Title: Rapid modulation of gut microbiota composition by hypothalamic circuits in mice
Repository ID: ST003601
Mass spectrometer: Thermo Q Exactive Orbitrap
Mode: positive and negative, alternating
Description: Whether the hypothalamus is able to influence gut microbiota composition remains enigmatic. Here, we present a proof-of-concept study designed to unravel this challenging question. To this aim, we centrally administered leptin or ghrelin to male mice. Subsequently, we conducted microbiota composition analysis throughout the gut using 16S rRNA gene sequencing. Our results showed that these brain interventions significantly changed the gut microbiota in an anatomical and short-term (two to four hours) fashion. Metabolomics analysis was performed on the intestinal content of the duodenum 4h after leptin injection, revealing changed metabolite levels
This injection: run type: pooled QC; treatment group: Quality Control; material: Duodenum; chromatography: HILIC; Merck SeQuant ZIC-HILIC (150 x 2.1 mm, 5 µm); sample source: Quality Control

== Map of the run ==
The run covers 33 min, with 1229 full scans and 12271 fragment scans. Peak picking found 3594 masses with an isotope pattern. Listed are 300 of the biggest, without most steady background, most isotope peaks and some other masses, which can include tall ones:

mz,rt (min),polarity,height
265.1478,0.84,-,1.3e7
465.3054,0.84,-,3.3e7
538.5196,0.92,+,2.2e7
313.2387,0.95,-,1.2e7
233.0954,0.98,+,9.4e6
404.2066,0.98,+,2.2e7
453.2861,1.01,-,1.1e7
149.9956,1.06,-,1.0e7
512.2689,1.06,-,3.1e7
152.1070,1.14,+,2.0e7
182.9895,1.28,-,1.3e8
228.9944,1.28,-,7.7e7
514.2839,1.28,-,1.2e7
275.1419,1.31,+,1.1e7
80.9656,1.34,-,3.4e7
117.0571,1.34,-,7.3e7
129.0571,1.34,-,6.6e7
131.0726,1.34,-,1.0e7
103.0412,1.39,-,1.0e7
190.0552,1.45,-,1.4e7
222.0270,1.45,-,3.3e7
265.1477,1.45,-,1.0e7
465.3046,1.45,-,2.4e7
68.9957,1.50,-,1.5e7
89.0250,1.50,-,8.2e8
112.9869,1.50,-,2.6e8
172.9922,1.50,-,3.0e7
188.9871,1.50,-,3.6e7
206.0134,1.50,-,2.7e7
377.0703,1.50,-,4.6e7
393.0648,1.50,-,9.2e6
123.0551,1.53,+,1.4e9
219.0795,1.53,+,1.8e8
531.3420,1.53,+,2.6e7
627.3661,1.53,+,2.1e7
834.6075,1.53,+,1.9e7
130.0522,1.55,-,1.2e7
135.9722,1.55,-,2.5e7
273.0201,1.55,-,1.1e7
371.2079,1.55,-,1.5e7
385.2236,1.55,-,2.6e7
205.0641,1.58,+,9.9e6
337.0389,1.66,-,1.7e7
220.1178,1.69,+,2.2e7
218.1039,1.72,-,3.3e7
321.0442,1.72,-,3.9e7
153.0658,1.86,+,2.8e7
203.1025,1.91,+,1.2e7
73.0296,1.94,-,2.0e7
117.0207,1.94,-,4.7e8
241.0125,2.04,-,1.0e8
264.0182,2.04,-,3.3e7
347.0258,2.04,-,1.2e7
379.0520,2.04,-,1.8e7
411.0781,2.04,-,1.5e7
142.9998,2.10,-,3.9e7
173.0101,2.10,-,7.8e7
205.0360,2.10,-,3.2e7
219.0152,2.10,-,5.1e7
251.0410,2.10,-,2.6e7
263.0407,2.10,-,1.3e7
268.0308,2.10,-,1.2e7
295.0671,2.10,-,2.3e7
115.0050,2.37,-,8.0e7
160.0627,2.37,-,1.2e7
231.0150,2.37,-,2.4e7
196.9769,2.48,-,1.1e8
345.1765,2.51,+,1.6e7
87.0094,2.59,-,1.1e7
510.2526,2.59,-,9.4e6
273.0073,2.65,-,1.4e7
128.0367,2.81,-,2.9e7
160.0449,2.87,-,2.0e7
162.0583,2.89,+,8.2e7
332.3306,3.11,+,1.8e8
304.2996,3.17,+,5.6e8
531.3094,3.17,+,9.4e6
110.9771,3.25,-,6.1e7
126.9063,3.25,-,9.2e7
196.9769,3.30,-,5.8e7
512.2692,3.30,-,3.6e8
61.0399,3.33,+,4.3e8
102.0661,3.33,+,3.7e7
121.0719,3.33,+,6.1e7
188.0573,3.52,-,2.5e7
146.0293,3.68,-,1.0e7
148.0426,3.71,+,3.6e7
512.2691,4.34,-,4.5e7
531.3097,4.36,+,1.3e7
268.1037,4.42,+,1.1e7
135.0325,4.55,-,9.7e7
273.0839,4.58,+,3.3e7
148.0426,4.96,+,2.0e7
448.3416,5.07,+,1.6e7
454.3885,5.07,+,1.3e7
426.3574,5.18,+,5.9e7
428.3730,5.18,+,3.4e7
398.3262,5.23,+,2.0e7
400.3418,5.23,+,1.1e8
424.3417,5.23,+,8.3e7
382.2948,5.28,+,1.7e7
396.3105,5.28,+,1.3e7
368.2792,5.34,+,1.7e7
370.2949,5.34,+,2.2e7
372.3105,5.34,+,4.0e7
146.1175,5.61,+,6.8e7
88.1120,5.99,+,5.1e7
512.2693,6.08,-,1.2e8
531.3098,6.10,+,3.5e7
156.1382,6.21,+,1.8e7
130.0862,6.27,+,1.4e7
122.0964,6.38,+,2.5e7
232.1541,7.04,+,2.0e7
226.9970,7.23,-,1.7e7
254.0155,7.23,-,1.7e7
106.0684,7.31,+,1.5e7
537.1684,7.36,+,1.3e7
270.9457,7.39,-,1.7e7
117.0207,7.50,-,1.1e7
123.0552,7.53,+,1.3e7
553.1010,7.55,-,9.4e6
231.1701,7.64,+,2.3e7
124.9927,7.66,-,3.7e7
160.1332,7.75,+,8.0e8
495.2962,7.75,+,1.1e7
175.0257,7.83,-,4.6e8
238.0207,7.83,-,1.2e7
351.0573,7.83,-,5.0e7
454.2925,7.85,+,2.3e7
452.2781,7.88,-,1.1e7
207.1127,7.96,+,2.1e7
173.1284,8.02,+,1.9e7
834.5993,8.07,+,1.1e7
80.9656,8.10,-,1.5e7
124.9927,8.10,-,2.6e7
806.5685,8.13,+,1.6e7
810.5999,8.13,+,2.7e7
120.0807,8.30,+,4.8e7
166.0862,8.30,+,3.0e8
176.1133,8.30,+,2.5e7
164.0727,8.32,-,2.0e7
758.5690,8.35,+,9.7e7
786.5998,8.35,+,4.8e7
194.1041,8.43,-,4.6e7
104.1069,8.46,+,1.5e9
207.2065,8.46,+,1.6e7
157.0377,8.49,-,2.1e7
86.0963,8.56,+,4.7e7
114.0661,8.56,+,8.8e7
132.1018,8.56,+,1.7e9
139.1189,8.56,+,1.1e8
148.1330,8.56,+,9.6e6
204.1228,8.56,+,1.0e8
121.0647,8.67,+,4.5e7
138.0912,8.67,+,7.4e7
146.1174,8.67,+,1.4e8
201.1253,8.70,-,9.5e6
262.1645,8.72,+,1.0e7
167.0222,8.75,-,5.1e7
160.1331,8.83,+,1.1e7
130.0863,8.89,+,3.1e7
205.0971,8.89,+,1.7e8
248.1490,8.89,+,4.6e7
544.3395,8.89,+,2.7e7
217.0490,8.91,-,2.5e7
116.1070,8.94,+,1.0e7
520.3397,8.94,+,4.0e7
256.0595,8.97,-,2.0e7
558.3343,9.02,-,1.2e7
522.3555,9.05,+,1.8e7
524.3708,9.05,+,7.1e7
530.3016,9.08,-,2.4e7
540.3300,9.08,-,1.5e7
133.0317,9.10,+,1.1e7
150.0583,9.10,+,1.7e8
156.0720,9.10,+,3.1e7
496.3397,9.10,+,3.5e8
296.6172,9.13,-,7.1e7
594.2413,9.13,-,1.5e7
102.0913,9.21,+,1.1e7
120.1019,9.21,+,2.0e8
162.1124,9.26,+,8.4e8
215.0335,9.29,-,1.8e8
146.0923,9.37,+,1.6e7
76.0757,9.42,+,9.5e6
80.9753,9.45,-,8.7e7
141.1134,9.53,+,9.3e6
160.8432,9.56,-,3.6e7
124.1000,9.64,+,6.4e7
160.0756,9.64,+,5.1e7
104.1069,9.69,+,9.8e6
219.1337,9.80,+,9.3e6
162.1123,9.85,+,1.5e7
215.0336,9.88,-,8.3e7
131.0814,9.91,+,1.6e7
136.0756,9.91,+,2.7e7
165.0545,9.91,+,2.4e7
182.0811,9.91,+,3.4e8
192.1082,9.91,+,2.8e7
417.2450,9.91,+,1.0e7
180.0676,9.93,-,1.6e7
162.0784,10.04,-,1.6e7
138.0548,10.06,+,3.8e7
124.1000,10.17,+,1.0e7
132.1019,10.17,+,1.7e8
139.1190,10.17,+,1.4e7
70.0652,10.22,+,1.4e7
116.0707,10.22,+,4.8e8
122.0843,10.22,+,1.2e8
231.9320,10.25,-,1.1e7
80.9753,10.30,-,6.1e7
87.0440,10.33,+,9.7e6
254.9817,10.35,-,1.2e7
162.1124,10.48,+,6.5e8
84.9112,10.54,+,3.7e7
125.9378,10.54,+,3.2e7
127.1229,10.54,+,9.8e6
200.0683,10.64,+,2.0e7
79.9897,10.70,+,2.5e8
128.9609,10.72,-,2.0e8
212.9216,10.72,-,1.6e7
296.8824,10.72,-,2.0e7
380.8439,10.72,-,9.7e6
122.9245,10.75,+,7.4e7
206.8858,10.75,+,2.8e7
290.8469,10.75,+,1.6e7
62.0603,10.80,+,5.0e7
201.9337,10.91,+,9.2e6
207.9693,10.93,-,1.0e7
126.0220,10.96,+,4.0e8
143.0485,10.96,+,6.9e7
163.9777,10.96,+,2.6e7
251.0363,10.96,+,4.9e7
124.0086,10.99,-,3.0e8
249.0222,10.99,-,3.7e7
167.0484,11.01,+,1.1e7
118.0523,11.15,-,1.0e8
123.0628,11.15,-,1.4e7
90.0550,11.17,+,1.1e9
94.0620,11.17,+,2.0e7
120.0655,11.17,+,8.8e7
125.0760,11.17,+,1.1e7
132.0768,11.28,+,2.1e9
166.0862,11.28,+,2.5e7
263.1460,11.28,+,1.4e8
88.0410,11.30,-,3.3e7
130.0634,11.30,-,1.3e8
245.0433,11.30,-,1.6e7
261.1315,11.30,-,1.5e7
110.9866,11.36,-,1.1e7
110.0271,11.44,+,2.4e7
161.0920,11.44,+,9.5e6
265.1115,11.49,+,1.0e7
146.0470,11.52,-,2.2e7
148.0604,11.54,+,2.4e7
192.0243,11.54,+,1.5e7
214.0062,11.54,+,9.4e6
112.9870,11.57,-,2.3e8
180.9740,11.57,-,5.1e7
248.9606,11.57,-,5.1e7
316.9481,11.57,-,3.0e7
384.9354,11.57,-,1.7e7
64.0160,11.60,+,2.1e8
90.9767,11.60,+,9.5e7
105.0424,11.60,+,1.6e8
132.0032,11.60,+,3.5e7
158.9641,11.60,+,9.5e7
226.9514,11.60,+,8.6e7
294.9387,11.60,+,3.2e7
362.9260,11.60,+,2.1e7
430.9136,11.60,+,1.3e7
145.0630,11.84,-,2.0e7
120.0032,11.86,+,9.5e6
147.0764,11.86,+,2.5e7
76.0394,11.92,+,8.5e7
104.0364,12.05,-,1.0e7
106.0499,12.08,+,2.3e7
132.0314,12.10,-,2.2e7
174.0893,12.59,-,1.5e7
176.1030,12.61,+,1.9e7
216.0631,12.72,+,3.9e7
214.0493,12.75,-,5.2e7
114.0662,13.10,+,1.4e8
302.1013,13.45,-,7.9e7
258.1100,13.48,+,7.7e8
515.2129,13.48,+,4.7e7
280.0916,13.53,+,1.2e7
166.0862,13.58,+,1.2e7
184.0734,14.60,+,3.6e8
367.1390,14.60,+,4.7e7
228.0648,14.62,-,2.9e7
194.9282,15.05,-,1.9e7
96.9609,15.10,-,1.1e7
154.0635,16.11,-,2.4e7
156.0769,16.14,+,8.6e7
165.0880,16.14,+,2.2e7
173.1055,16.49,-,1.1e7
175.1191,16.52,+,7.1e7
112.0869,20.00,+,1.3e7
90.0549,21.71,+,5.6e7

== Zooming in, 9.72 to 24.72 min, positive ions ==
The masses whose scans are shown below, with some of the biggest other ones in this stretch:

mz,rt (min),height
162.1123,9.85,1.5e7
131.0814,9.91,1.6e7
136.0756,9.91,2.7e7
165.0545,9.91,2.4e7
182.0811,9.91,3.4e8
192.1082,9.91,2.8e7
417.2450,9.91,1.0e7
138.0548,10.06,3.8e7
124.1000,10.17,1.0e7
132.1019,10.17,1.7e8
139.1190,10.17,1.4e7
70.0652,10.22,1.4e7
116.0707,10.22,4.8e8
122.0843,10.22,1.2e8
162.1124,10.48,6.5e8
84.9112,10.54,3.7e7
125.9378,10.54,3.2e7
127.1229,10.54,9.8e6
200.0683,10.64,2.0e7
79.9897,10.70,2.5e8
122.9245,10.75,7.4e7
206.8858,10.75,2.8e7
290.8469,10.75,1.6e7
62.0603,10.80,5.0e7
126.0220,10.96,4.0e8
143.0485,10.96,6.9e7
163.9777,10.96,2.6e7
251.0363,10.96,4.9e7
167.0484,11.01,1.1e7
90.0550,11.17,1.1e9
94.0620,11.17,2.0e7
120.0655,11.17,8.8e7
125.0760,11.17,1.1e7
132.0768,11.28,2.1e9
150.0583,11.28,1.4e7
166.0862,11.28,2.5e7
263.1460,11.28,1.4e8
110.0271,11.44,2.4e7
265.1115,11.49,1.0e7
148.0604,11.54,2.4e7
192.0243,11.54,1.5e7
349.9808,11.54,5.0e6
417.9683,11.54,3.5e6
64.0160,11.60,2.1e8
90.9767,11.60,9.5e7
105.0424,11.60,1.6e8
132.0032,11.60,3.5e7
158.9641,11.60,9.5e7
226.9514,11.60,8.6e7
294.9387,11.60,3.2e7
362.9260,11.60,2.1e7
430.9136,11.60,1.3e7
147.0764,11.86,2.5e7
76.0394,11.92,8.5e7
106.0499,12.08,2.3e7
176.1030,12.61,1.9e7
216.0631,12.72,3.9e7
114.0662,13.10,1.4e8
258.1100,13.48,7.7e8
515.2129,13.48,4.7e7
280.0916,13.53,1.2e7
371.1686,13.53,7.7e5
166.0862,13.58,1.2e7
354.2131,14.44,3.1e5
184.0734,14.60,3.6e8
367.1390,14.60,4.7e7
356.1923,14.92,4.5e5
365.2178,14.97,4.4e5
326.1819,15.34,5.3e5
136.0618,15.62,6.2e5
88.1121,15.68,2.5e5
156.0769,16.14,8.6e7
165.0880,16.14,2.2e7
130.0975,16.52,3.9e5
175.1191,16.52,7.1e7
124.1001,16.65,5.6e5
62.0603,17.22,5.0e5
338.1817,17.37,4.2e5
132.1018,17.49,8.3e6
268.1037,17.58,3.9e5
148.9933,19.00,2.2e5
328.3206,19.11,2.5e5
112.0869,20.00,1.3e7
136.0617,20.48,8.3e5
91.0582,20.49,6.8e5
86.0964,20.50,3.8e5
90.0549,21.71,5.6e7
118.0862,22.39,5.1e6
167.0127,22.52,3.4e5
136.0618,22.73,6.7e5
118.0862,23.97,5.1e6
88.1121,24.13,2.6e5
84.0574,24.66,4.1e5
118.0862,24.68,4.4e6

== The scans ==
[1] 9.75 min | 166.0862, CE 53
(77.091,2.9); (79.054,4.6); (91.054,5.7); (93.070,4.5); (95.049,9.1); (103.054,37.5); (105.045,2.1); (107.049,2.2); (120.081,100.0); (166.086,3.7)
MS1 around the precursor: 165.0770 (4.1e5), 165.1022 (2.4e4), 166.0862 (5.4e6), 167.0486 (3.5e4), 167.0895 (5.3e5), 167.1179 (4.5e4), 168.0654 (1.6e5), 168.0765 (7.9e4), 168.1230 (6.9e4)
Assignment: [M+H]+ of Phenylalanine (C9H11NO2); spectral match. NC(Cc1ccccc1)C(=O)O. Class: Organic acids and derivatives / Carboxylic acids and derivatives.
Annotated peaks: 79.054 C6H7+ loss of C3H5NO2 | 91.054 C7H7+ benzyl/tropylium | 93.070 C7H9+ loss of C2H3NO2 | 95.049 C6H7O+ loss of C3H5NO | 103.054 C8H7+ loss of CH5NO2 | 107.049 C7H7O+ loss of C2H5NO | 120.081 C8H10N+ phenylalanine immonium | 166.086 precursor

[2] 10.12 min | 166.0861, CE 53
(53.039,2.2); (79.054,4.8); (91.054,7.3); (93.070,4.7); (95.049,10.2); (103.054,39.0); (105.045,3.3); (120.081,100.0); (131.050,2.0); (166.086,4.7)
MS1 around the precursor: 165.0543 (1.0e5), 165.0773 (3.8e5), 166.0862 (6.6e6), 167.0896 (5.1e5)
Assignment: Phenylalanine, NC(Cc1ccccc1)C(=O)O; C9H11NO2, [M+H]+. No standard was run. Likely class: Carboxylic acids and derivatives.
Structure candidates for C9H11NO2 [M+H]+, most likely first: Phenylalanine, NC(Cc1ccccc1)C(=O)O (0.96) | none of these (0.04)
Annotated peaks: 79.054 C6H7+ loss of C3H5NO2 | 91.054 C7H7+ benzyl/tropylium | 93.070 C7H9+ loss of C2H3NO2 | 95.049 C6H7O+ loss of C3H5NO | 103.054 C8H7+ loss of CH5NO2 | 120.081 C8H10N+ phenylalanine immonium | 166.086 precursor

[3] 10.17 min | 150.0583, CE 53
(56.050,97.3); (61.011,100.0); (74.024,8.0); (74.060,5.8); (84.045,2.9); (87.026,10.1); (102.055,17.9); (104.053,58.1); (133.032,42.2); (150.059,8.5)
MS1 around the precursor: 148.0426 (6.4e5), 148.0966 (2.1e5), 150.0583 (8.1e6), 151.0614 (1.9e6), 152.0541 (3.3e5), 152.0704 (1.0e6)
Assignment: [M+H]+, C5H11NO2S, CSCCC(N)C(=O)O, Methionine [level 2]. Compound class: Carboxylic acids and derivatives.
Annotated peaks: 56.050 C3H6N+ loss of C2H6O2S | 61.011 C2H5S+ loss of C3H7NO2 | 74.024 C2H4NO2+ loss of C3H8S | 74.060 C3H8NO+ loss of C2H4OS | 84.045 C4H6NO+ | 87.026 C4H7S+ loss of CH5NO2 | 102.055 C4H8NO2+ loss of CH4S | 104.053 C4H10NS+ loss of CH2O2 | 133.032 C5H9O2S+ loss of NH3 | 150.059 precursor

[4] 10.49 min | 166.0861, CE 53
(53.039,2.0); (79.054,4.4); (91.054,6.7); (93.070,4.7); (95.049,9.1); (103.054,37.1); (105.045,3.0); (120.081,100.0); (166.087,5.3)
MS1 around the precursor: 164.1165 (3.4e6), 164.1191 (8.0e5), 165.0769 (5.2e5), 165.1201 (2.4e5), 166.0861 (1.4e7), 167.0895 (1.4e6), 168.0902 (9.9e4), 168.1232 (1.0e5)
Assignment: [M+H]+, C9H11NO2, NC(Cc1ccccc1)C(=O)O, Phenylalanine [level 2] Isomers are not excluded. Belongs to Organic acids and derivatives / Carboxylic acids and derivatives.
Annotated peaks: 53.039 C4H5+ | 79.054 C6H7+ loss of C3H5NO2 | 91.054 C7H7+ benzyl/tropylium | 93.070 C7H9+ loss of C2H3NO2 | 95.049 C6H7O+ loss of C3H5NO | 103.054 C8H7+ loss of CH5NO2 | 120.081 C8H10N+ phenylalanine immonium | 166.087 precursor

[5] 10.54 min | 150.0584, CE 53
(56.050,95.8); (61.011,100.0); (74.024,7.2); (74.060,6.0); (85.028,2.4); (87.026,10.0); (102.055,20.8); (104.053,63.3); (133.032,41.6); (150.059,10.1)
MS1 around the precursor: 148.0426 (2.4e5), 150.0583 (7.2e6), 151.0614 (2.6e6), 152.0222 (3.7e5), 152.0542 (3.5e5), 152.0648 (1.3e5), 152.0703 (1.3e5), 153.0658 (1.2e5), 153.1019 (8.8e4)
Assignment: Putatively Methionine (C5H11NO2S, [M+H]+): CSCCC(N)C(=O)O No standard was run, so an isomer is possible. Compound class: Carboxylic acids and derivatives.
Annotated peaks: 56.050 C3H6N+ loss of C2H6O2S | 61.011 C2H5S+ loss of C3H7NO2 | 74.024 C2H4NO2+ loss of C3H8S | 74.060 C3H8NO+ loss of C2H4OS | 85.028 C4H5O2+ | 87.026 C4H7S+ loss of CH5NO2 | 102.055 C4H8NO2+ loss of CH4S | 104.053 C4H10NS+ loss of CH2O2 | 133.032 C5H9O2S+ loss of NH3 | 150.059 precursor

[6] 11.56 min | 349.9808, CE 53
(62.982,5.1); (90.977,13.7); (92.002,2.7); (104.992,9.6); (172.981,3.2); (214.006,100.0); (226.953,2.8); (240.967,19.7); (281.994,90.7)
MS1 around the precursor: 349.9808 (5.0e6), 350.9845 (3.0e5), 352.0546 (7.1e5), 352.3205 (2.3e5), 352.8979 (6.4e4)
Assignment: Likely salt cluster ion: C7H9NO8Na5+.

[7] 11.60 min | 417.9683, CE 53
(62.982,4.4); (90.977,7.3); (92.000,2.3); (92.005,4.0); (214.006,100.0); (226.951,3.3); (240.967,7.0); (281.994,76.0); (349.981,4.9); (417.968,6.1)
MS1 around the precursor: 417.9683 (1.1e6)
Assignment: Likely salt cluster ion: C8H10NO10Na6+.

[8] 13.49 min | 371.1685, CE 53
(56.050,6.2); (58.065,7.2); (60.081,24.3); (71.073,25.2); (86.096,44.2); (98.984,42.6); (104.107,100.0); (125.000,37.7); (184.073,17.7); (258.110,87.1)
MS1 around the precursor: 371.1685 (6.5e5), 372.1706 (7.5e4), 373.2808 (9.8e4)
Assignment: Candidate ion formulas, none certain: C17H24N4NaO4+ 0.09; C12H28N4O7P+ 0.08. By mass alone: 104.107 C5H14NO+, 86.096 C5H12N+, 60.081 C3H10N+, 58.065 C3H8N+, 56.050 C3H6N+. Possible markers: 104.107 (choline).

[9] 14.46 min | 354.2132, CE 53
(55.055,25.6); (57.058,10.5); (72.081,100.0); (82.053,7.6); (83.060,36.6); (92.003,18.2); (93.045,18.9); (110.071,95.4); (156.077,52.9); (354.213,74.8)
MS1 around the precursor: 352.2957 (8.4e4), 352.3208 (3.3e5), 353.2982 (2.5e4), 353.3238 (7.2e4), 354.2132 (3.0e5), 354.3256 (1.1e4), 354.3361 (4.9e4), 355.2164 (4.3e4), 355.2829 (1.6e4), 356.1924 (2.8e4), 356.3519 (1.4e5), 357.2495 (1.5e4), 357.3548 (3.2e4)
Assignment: Tentatively CC(C)C(N)C(=O)NC(C(=O)NC(Cc1cnc[nH]1)C(=O)O)C(C)C or a related isomer (C16H27N5O4, [M+H]+). Likely class: Polypeptides.
Annotated peaks: 55.055 C4H7+ | 72.081 C4H10N+ | 83.060 C4H7N2+ | 93.045 C5H5N2+ | 110.071 C5H8N3+ | 156.077 C6H10N3O2+ | 354.213 precursor

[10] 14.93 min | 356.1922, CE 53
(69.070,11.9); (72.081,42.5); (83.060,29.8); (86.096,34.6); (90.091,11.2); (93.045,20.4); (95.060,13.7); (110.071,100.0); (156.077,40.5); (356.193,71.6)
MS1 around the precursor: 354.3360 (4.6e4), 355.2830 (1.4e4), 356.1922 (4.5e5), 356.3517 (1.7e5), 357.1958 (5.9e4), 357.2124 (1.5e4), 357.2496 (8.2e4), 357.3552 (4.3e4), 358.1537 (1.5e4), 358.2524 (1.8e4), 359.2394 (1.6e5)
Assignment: Tentatively CCC(C)C(NC(=O)C(N)CO)C(=O)NC(Cc1cnc[nH]1)C(=O)O or a related isomer (C15H25N5O5, [M+H]+). Likely class: Polypeptides.
Structure candidates for C15H25N5O5 [M+H]+, most likely first: CCC(C)C(NC(=O)C(N)CO)C(=O)NC(Cc1cnc[nH]1)C(=O)O (0.33) | none of these (0.67)
Annotated peaks: 69.070 C5H9+ | 72.081 C4H10N+ | 83.060 C4H7N2+ | 86.096 C5H12N+ | 90.091 C4H12NO+ | 93.045 C5H5N2+ | 95.060 C5H7N2+ | 110.071 C5H8N3+ | 156.077 C6H10N3O2+ | 356.193 precursor

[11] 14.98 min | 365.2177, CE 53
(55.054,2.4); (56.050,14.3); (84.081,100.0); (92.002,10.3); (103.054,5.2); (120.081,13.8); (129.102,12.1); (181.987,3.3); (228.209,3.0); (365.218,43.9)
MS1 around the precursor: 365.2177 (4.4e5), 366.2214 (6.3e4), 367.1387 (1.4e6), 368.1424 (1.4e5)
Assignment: Tentatively Lys-Phe-Ala, CC(NC(=O)C(Cc1ccccc1)NC(=O)C(N)CCCCN)C(=O)O or a related isomer (C18H28N4O4, [M+H]+).
Structure candidates for C18H28N4O4 [M+H]+, most likely first: Lys-Phe-Ala, CC(NC(=O)C(Cc1ccccc1)NC(=O)C(N)CCCCN)C(=O)O (0.21) | none of these (0.79)
Annotated peaks: 56.050 C3H6N+ | 84.081 C5H10N+ | 103.054 C8H7+ | 120.081 C8H10N+ | 129.102 C6H13N2O+ | 365.218 precursor

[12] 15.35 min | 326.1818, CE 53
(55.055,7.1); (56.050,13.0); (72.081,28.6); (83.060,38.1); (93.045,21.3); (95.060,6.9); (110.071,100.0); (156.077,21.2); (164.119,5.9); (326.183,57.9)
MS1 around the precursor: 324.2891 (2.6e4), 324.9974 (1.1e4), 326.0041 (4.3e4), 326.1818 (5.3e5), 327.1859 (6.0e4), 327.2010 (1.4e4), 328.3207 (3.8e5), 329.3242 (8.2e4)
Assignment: Tentatively CC(N)C(=O)NC(C(=O)NC(Cc1cnc[nH]1)C(=O)O)C(C)C or a related isomer (C14H23N5O4, [M+H]+). Likely class: Polypeptides.
Annotated peaks: 55.055 C4H7+ | 56.050 C3H6N+ | 72.081 C4H10N+ | 83.060 C4H7N2+ | 93.045 C5H5N2+ | 95.060 C5H7N2+ | 110.071 C5H8N3+ | 156.077 C6H10N3O2+ | 164.119 C9H14N3+ | 326.183 precursor

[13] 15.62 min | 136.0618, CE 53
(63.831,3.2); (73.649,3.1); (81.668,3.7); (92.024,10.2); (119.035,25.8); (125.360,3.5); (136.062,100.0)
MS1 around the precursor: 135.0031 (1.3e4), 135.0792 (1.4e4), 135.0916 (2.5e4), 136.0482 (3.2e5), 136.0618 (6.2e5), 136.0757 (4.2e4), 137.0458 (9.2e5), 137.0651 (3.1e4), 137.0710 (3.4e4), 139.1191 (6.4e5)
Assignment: The ion is C5H6N5+.
Annotated peaks: 92.024 C4H2N3+ loss of CH4N2 | 119.035 C5H3N4+ loss of NH3 | 136.062 precursor

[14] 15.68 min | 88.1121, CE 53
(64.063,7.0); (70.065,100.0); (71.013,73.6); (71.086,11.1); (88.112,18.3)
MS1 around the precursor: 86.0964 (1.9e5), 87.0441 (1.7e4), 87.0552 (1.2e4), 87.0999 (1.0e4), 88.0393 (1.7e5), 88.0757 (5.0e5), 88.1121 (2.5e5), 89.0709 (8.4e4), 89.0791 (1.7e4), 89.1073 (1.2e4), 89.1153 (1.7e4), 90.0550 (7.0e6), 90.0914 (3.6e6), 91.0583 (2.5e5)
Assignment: The ion is C5H14N+. The spectrum may be mixed.

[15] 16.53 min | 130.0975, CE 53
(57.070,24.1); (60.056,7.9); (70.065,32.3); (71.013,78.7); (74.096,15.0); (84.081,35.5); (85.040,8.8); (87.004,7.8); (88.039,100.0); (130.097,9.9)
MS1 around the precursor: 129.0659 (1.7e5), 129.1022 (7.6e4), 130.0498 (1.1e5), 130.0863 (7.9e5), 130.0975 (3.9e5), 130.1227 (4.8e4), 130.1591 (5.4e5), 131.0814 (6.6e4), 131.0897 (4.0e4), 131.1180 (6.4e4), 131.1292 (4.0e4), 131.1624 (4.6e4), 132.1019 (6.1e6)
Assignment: Tentative composition C5H12N3O+. The spectrum may be mixed.

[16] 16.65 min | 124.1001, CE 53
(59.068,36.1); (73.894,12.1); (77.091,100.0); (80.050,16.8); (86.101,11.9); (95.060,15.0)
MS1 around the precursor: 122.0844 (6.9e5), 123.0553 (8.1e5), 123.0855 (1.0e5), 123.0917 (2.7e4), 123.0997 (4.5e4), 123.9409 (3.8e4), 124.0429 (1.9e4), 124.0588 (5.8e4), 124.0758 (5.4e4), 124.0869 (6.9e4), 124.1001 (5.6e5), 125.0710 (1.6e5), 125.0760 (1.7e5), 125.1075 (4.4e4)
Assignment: By mass alone: 95.060 C5H7N2+, 80.050 C5H6N+.

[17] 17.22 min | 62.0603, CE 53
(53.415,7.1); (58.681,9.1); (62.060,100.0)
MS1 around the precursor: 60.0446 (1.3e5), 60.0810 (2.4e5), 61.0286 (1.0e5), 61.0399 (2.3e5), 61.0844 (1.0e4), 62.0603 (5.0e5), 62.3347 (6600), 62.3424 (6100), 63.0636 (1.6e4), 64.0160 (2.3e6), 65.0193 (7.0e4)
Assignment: Tentative composition C2H8NO+. May be an in-source fragment.

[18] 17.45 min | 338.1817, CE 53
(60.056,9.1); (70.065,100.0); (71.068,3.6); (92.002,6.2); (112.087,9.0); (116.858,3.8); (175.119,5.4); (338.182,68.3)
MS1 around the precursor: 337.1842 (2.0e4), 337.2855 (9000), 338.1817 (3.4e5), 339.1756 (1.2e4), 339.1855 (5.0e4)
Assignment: Tentatively Arginyltyrosine, N=C(N)NCCCC(N)C(=O)NC(Cc1ccc(O)cc1)C(=O)O or a related isomer (C15H23N5O4, [M+H]+). Likely class: Carboxylic acids and derivatives.
Structure candidates for C15H23N5O4 [M+H]+, most likely first: Arginyltyrosine, N=C(N)NCCCC(N)C(=O)NC(Cc1ccc(O)cc1)C(=O)O (0.32) | Kyotorphin, N=C(N)NCCCC(NC(=O)C(N)Cc1ccc(O)cc1)C(=O)O (0.06) | none of these (0.62)
Annotated peaks: 70.065 C4H8N+ | 112.087 C5H10N3+ | 175.119 C6H15N4O2+ | 338.182 precursor

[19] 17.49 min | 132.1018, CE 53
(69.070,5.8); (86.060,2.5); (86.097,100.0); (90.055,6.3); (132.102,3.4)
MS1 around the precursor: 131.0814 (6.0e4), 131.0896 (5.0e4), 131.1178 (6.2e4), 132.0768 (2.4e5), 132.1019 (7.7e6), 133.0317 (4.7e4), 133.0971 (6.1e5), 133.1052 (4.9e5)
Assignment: Tentatively Leucine, CC(C)CC(N)C(=O)O or a related isomer (C6H13NO2, [M+H]+). Likely class: Carboxylic acids and derivatives.
Annotated peaks: 69.070 C5H9+ loss of CH5NO2 | 86.097 C5H12N+ loss of CH2O2 | 90.055 C3H8NO2+ loss of C3H6 | 132.102 precursor

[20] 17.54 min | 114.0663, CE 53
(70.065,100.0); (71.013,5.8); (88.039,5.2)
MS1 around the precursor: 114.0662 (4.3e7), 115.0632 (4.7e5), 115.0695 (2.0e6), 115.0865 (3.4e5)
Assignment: The ion is C4H8N3O+. May be an in-source fragment.

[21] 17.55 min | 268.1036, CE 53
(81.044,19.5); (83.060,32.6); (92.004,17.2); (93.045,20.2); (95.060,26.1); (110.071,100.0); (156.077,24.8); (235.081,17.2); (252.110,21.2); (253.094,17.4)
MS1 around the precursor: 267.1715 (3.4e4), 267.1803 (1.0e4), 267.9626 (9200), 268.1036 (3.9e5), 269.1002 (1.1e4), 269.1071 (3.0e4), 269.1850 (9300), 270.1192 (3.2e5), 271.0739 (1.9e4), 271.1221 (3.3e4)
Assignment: C10H14N5O4+; most likely C10H13N5O4 as [M+H]+. No structure assigned. A better scan would help confirm this.
Structure candidates for C10H13N5O4 [M+H]+, most likely first: Adenosine, Nc1ncnc2c1ncn2C1OC(CO)C(O)C1O (0.34) | 2-(hydroxymethyl)-5-(2-imino-1H-purin-9-yl)oxolane-3,4-diol, N=c1nc2c(c[nH]1)ncn2C1OC(CO)C(O)C1O (0.05) | none of these (0.61)
Annotated peaks: 81.044 C4H5N2+ | 83.060 C4H7N2+ | 93.045 C5H5N2+ | 95.060 C5H7N2+ | 110.071 C5H8N3+ | 156.077 C6H10N3O2+

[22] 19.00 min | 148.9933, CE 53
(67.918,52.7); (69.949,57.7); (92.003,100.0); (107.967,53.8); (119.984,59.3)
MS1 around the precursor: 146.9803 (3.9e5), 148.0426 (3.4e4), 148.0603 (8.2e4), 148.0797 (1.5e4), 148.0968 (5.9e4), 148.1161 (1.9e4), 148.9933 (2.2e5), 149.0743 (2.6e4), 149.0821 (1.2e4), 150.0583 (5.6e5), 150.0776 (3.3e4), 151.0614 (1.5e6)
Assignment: Reads as inorganic or metal-containing ion.

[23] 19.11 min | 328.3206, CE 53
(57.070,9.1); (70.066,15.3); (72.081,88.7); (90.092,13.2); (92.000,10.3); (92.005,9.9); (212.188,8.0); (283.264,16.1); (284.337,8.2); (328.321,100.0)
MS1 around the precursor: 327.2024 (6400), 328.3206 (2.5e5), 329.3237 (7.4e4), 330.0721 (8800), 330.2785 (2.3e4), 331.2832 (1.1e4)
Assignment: Tentative composition C20H42NO2+. The call may need more than this one scan.
Structure candidates for C20H41NO2 [M+H]+, most likely first: 1-(dimethylamino)ethyl hexadecanoate, CCCCCCCCCCCCCCCC(=O)OC(C)N(C)C (0.12) | 2-(dimethylamino)ethyl hexadecanoate, CCCCCCCCCCCCCCCC(=O)OCCN(C)C (0.09) | none of these (0.79)
Annotated peaks: 57.070 C4H9+ | 70.066 C4H8N+ | 72.081 C4H10N+ | 90.092 C4H12NO+ | 283.264 C18H35O2+ loss of C2H7N | 328.321 precursor

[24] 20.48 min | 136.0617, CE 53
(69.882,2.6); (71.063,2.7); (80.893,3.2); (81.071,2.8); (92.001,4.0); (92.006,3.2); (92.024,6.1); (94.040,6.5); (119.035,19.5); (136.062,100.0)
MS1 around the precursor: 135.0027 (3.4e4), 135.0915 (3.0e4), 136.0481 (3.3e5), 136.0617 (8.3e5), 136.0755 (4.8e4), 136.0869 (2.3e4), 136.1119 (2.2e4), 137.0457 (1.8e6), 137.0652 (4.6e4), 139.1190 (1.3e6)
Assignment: The ion is C5H6N5+. Likely class: Imidazopyrimidines. A better scan would help confirm this.
Annotated peaks: 92.024 C4H2N3+ loss of CH4N2 | 94.040 C4H4N3+ loss of CH2N2 | 119.035 C5H3N4+ loss of NH3 | 136.062 precursor

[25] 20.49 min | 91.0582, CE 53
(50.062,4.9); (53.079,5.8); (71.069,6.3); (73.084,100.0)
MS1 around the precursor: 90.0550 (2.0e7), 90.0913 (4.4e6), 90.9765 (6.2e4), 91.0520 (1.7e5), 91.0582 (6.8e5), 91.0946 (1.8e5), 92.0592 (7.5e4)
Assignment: The ion is C3H8NO2+. What was isolated is the M+1 isotope of that ion.

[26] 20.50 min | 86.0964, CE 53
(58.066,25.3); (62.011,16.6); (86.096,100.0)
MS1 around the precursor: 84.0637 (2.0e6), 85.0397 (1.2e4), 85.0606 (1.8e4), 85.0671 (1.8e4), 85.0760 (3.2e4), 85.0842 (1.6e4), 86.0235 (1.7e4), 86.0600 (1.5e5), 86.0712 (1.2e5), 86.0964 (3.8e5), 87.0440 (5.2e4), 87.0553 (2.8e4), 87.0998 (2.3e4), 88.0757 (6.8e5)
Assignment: C5H12N+; most likely C5H11N as [M+H]+. No structure assigned. A better scan would help confirm this.
Structure candidates for C5H11N [M+H]+, most likely first: Piperidine, C1CCNCC1 (0.32) | none of these (0.68)
Annotated peaks: 58.066 C3H8N+ loss of C2H4 | 86.096 precursor

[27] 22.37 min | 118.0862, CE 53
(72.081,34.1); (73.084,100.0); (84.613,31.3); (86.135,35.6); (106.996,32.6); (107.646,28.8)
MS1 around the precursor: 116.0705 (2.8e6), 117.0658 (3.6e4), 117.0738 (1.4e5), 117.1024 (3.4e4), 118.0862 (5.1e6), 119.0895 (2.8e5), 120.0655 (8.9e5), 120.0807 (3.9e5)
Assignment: The ion is C5H12NO2+. Some main peaks are unassigned, so the spectrum may be mixed.

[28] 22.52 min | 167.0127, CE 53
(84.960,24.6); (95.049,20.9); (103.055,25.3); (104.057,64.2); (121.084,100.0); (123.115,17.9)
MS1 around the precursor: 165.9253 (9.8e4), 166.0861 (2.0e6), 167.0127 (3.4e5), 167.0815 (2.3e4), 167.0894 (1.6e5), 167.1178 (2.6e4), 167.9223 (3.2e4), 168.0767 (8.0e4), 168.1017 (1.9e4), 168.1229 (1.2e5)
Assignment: Unassigned.

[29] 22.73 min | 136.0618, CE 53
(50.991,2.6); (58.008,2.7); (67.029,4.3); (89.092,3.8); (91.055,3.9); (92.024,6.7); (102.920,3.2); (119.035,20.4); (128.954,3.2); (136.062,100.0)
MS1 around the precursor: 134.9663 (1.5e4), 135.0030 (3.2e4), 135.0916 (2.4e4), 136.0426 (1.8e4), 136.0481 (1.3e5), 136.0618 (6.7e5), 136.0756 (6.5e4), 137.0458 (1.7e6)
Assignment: The ion is C5H6N5+. A better scan would help confirm this.
Annotated peaks: 67.029 C3H3N2+ loss of C2H3N3 | 92.024 C4H2N3+ loss of CH4N2 | 119.035 C5H3N4+ loss of NH3 | 136.062 precursor

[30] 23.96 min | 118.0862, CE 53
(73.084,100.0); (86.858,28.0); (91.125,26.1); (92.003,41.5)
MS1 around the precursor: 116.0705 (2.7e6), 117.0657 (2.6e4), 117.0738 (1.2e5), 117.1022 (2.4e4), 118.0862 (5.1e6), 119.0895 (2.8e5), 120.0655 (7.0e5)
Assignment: Tentative composition C5H12NO2+. Some main peaks are unassigned, so the spectrum may be mixed.

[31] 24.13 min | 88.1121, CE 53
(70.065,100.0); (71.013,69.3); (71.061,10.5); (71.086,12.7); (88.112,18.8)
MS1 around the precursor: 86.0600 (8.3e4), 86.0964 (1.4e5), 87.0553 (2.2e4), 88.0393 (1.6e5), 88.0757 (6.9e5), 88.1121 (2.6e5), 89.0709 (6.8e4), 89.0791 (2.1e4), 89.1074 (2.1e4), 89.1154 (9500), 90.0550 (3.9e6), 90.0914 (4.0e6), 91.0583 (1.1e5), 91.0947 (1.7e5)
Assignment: The ion is C5H14N+. The spectrum may be mixed.

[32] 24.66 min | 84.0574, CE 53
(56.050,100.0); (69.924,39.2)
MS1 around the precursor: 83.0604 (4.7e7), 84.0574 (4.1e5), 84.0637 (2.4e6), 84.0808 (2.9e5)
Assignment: C3H6N3+; most likely C3H5N3 as [M+H]+. No structure assigned. The spectrum may be mixed.

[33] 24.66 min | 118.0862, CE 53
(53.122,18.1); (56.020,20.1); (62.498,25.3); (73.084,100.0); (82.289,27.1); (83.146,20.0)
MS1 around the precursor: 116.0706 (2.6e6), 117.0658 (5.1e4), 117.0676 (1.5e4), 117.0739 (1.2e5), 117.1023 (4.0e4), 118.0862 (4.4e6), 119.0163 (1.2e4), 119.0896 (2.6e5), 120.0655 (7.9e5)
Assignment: The ion is C5H12NO2+. A better scan would help confirm this. Some main peaks are unassigned, so the spectrum may be mixed.

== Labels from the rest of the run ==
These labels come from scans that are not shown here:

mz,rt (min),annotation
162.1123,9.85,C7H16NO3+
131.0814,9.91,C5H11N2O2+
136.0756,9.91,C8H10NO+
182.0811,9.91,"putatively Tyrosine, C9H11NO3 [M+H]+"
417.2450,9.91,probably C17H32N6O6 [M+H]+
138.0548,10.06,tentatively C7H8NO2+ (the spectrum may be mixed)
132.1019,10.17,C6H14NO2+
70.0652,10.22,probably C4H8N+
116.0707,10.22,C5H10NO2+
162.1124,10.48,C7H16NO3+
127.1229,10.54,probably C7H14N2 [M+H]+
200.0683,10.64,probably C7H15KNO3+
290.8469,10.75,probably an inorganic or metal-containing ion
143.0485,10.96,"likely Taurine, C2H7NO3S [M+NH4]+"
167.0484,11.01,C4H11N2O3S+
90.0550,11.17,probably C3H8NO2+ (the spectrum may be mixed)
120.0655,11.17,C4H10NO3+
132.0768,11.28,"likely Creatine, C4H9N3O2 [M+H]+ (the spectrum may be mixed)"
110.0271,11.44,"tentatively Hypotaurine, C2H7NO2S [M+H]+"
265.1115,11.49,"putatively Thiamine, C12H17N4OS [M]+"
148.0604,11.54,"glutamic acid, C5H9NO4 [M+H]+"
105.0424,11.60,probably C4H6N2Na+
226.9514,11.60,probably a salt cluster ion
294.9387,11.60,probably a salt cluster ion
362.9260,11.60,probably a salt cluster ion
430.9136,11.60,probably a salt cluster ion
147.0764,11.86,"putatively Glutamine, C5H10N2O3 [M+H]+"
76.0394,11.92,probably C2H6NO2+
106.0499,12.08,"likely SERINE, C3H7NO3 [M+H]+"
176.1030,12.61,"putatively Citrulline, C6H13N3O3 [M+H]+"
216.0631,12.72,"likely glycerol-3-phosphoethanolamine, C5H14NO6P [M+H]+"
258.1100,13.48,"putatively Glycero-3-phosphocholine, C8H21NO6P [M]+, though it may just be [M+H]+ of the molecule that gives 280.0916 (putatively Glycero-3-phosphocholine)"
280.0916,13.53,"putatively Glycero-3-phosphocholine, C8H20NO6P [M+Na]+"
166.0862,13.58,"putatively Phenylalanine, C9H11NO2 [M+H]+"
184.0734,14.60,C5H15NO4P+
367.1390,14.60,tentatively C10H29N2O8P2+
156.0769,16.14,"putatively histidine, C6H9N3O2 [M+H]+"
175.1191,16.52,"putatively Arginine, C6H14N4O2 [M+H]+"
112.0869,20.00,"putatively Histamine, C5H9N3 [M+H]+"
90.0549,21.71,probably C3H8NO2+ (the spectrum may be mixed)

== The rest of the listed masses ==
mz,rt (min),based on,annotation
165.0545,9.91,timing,probably [M+H-NH3]+ of the molecule that gives 182.0811 (putatively Tyrosine)
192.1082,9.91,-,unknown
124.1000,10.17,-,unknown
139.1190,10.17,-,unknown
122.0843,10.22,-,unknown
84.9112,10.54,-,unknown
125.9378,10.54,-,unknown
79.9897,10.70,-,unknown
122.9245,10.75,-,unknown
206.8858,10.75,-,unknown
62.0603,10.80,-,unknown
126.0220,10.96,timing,probably [M+H]+ of the molecule that gives 143.0485 (likely Taurine)
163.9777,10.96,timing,probably [M+K]+ of the molecule that gives 143.0485 (likely Taurine)
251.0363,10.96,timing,probably [2M+H]+ of the molecule that gives 143.0485 (likely Taurine)
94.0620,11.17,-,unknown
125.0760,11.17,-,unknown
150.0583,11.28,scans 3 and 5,"putatively Methionine, C5H11NO2S [M+H]+"
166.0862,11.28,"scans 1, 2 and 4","putatively Phenylalanine, C9H11NO2 [M+H]+"
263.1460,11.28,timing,probably [2M+H]+ of the molecule that gives 132.0768 (likely Creatine)
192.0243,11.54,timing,probably [M+2Na-H]+ of the molecule that gives 148.0604 (glutamic acid)
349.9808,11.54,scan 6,probably a salt cluster ion
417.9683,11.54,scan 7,probably a salt cluster ion
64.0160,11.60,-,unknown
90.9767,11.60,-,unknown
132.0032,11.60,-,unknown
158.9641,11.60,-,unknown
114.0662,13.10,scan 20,probably C4H8N3O+
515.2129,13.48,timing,probably [2M+H]+ of the molecule that gives 280.0916 (putatively Glycero-3-phosphocholine)
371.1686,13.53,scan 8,unknown
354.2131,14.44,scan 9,"tentatively CC(C)C(N)C(=O)NC(C(=O)NC(Cc1cnc[nH]1)C(=O)O)C(C)C or an isomer, C16H27N5O4 [M+H]+"
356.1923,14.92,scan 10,"tentatively CCC(C)C(NC(=O)C(N)CO)C(=O)NC(Cc1cnc[nH]1)C(=O)O or an isomer, C15H25N5O5 [M+H]+"
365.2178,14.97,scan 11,"tentatively Lys-Phe-Ala or an isomer, C18H28N4O4 [M+H]+"
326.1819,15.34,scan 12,"tentatively CC(N)C(=O)NC(C(=O)NC(Cc1cnc[nH]1)C(=O)O)C(C)C or an isomer, C14H23N5O4 [M+H]+"
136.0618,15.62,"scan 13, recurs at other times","C5H6N5+ (perhaps background, or a peak's tail)"
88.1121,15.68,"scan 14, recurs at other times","probably C5H14N+ (the spectrum may be mixed) (perhaps background, or a peak's tail)"
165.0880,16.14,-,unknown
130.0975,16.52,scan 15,tentatively C5H12N3O+ (the spectrum may be mixed)
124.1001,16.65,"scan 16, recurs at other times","unknown (perhaps background, or a peak's tail)"
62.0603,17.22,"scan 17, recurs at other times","tentatively C2H8NO+ (perhaps background, or a peak's tail)"
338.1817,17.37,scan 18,"tentatively Arginyltyrosine or an isomer, C15H23N5O4 [M+H]+"
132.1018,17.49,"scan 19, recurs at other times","tentatively Leucine or an isomer, C6H13NO2 [M+H]+ (perhaps background, or a peak's tail)"
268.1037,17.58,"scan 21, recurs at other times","probably C10H13N5O4 [M+H]+ (perhaps background, or a peak's tail)"
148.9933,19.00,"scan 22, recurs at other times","probably an inorganic or metal-containing ion (perhaps background, or a peak's tail)"
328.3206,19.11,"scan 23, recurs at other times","tentatively C20H42NO2+ (perhaps background, or a peak's tail)"
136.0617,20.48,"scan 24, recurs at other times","probably C5H6N5+ (perhaps background, or a peak's tail)"
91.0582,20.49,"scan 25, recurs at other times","perhaps an isotope peak of C3H8NO2+ (perhaps background, or a peak's tail)"
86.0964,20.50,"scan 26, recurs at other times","probably C5H11N [M+H]+ (perhaps background, or a peak's tail)"
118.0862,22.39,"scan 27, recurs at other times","probably C5H12NO2+ (the spectrum may be mixed) (perhaps background, or a peak's tail)"
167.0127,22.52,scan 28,unknown
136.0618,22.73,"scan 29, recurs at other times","probably C5H6N5+ (perhaps background, or a peak's tail)"
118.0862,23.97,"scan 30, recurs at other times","tentatively C5H12NO2+ (the spectrum may be mixed) (perhaps background, or a peak's tail)"
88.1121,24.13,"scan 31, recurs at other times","probably C5H14N+ (the spectrum may be mixed) (perhaps background, or a peak's tail)"
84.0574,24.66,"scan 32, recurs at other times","probably C3H5N3 [M+H]+ (the spectrum may be mixed) (perhaps background, or a peak's tail)"
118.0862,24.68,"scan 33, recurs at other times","probably C5H12NO2+ (the spectrum may be mixed) (perhaps background, or a peak's tail)"

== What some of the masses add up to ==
- At 9.91 min, 2 masses probably come from one molecule, putatively Tyrosine (C9H11NO3): 182.0811 [M+H]+ and 165.0545 [M+H-NH3]+.
- At 10.96 min, 4 masses probably come from one molecule, likely Taurine (C2H7NO3S): 143.0485 [M+NH4]+, 126.0220 [M+H]+, 163.9777 [M+K]+ and 251.0363 [2M+H]+.
- At 11.28 min, 2 masses probably come from one molecule, likely Creatine (C4H9N3O2): 132.0768 [M+H]+ and 263.1460 [2M+H]+.
- At 11.54 min, 2 masses probably come from one molecule, glutamic acid (C5H9NO4): 148.0604 [M+H]+ and 192.0243 [M+2Na-H]+.
- At 13.53 min, 2 masses probably come from one molecule, putatively Glycero-3-phosphocholine (C8H20NO6P): 280.0916 [M+Na]+ and 515.2129 [2M+H]+.